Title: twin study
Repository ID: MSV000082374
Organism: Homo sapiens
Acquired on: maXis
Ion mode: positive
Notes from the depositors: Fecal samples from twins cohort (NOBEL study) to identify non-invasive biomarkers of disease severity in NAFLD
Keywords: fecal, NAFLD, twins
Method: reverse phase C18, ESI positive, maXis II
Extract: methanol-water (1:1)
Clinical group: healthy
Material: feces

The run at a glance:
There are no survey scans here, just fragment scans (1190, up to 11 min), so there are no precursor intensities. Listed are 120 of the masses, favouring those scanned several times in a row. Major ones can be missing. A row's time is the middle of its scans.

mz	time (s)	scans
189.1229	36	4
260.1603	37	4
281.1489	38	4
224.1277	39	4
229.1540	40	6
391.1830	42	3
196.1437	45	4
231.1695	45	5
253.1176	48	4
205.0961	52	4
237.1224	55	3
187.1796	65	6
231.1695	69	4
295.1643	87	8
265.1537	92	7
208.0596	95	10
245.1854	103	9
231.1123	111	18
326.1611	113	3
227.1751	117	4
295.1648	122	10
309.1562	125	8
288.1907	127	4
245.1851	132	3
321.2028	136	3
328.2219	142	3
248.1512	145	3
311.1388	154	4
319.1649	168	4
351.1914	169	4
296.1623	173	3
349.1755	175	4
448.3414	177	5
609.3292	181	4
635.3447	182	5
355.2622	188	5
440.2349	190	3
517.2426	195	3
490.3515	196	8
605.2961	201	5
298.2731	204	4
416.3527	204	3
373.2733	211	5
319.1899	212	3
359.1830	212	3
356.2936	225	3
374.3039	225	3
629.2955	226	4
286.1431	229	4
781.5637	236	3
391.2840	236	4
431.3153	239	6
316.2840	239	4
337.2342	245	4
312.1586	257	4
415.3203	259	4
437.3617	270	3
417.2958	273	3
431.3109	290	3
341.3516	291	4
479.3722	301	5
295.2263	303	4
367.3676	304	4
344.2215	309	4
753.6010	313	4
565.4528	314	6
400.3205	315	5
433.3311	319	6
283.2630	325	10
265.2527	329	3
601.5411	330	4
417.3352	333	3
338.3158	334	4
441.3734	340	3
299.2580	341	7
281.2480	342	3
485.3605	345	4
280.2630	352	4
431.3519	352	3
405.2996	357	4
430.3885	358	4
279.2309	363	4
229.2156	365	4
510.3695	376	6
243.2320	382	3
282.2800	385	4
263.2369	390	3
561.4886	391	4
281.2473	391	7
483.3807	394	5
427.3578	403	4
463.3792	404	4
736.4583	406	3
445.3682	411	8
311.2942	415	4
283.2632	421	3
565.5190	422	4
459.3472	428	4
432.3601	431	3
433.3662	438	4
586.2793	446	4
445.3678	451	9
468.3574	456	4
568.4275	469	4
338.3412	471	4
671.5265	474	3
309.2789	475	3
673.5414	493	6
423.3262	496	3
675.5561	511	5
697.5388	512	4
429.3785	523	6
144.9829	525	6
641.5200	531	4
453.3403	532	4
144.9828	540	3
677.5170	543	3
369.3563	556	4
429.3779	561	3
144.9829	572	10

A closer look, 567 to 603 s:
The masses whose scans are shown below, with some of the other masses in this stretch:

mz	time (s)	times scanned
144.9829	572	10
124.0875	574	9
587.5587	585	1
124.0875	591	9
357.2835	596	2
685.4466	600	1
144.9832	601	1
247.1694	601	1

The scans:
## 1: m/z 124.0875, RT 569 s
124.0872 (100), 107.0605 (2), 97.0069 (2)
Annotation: Ion formula C6H10N3+; adduct and structure open. A better scan would help confirm this.

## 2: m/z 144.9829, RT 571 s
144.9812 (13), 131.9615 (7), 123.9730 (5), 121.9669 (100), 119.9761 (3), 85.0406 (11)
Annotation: Best ion formula, uncertain: C5H2N2NaS+. A better scan would help confirm this. Much of the strong signal is not assigned to this ion.

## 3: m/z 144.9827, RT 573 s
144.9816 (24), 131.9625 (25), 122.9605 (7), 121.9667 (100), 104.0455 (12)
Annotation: Best ion formula, uncertain: C5H2N2NaS+. A better scan would help confirm this. Much of the strong signal is not assigned to this ion.

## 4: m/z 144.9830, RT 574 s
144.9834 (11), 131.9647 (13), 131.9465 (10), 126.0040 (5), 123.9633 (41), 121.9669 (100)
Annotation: Best ion formula, uncertain: C5H2N2NaS+. A better scan would help confirm this. Much of the strong signal is not assigned to this ion.

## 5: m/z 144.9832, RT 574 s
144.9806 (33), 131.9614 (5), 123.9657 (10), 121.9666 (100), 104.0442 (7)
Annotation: Best ion formula, uncertain: C5H2N2NaS+. A better scan would help confirm this. Much of the strong signal is not assigned to this ion.

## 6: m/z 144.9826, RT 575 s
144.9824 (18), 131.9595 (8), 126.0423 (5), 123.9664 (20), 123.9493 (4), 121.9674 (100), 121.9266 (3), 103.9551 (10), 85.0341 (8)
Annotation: Best ion formula, uncertain: C5H2N2NaS+. A better scan would help confirm this. Much of the strong signal is not assigned to this ion.

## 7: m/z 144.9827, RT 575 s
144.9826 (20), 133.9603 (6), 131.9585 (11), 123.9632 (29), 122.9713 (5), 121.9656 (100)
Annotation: Best ion formula, uncertain: C5H2N2NaS+. A better scan would help confirm this. Much of the strong signal is not assigned to this ion.

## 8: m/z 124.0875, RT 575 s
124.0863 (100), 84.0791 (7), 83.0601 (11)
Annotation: Best ion formula, uncertain: C6H10N3+. A better scan would help confirm this.
Fragment ions: 124.0863 precursor; 84.0791 C5H10N+ loss of CN2; 83.0601 C4H7N2+ loss of C2H3N

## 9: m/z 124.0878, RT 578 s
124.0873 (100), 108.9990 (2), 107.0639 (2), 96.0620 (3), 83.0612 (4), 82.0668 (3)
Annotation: Best ion formula, uncertain: C6H10N3+. A better scan would help confirm this.

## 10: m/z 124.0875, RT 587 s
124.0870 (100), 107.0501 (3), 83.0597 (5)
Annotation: Best ion formula, uncertain: C6H10N3+. A better scan would help confirm this.
Fragment ions: 124.0870 precursor; 83.0597 C4H7N2+ loss of C2H3N

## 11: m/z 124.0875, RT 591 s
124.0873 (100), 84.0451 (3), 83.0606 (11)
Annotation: Best ion formula, uncertain: C6H10N3+. A better scan would help confirm this.
Fragment ions: 124.0873 precursor; 83.0606 C4H7N2+ loss of C2H3N

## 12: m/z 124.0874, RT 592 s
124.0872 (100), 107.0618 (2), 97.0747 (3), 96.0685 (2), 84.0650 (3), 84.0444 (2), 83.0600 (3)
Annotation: Best ion formula, uncertain: C6H10N3+. A better scan would help confirm this.
Fragment ions: 124.0872 precursor; 97.0747 C5H9N2+ loss of HCN; 83.0600 C4H7N2+ loss of C2H3N

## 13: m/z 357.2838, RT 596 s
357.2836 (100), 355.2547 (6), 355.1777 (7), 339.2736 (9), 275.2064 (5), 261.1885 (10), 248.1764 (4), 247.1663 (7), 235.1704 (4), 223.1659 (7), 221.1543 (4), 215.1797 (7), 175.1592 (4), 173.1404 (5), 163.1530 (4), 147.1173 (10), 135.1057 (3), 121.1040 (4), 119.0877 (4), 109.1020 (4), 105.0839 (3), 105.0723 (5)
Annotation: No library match. No formula scored well. Precursor loses H2O to 339.2736. Fragments with one fitting formula: 163.1530 C6H19N4O+.

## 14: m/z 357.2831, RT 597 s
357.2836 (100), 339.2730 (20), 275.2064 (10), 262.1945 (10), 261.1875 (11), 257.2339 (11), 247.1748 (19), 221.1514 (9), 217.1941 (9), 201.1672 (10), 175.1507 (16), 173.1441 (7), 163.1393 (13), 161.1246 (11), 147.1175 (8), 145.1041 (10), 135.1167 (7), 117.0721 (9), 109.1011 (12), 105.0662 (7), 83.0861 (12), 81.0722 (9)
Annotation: Best ion formula, uncertain: C18H37N4O3+. This spectrum alone may not be enough to confirm it.

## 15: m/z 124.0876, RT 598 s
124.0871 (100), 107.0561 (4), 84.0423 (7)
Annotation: Best ion formula, uncertain: C6H10N3+. A better scan would help confirm this.

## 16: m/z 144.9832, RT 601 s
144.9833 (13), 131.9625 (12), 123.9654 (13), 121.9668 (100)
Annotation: Reads as inorganic or metal-containing ion. A better scan would help confirm this.

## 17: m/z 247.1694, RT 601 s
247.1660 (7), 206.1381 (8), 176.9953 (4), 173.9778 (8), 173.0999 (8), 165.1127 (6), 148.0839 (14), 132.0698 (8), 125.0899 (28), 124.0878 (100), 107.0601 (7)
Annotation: Best ion formula, uncertain: C16H23O2+. A better scan would help confirm this.

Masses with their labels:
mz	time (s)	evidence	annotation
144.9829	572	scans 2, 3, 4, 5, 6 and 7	tentatively C5H2N2NaS+ (the spectrum may be mixed)
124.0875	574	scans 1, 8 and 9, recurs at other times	probably C6H10N3+ (perhaps background, or a peak's tail)
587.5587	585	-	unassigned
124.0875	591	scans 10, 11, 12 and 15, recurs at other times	tentatively C6H10N3+ (perhaps background, or a peak's tail)
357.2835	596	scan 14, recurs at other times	tentatively C18H37N4O3+ (perhaps background, or a peak's tail)
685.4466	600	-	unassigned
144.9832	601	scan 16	probably an inorganic or metal-containing ion
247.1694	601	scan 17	tentatively C16H23O2+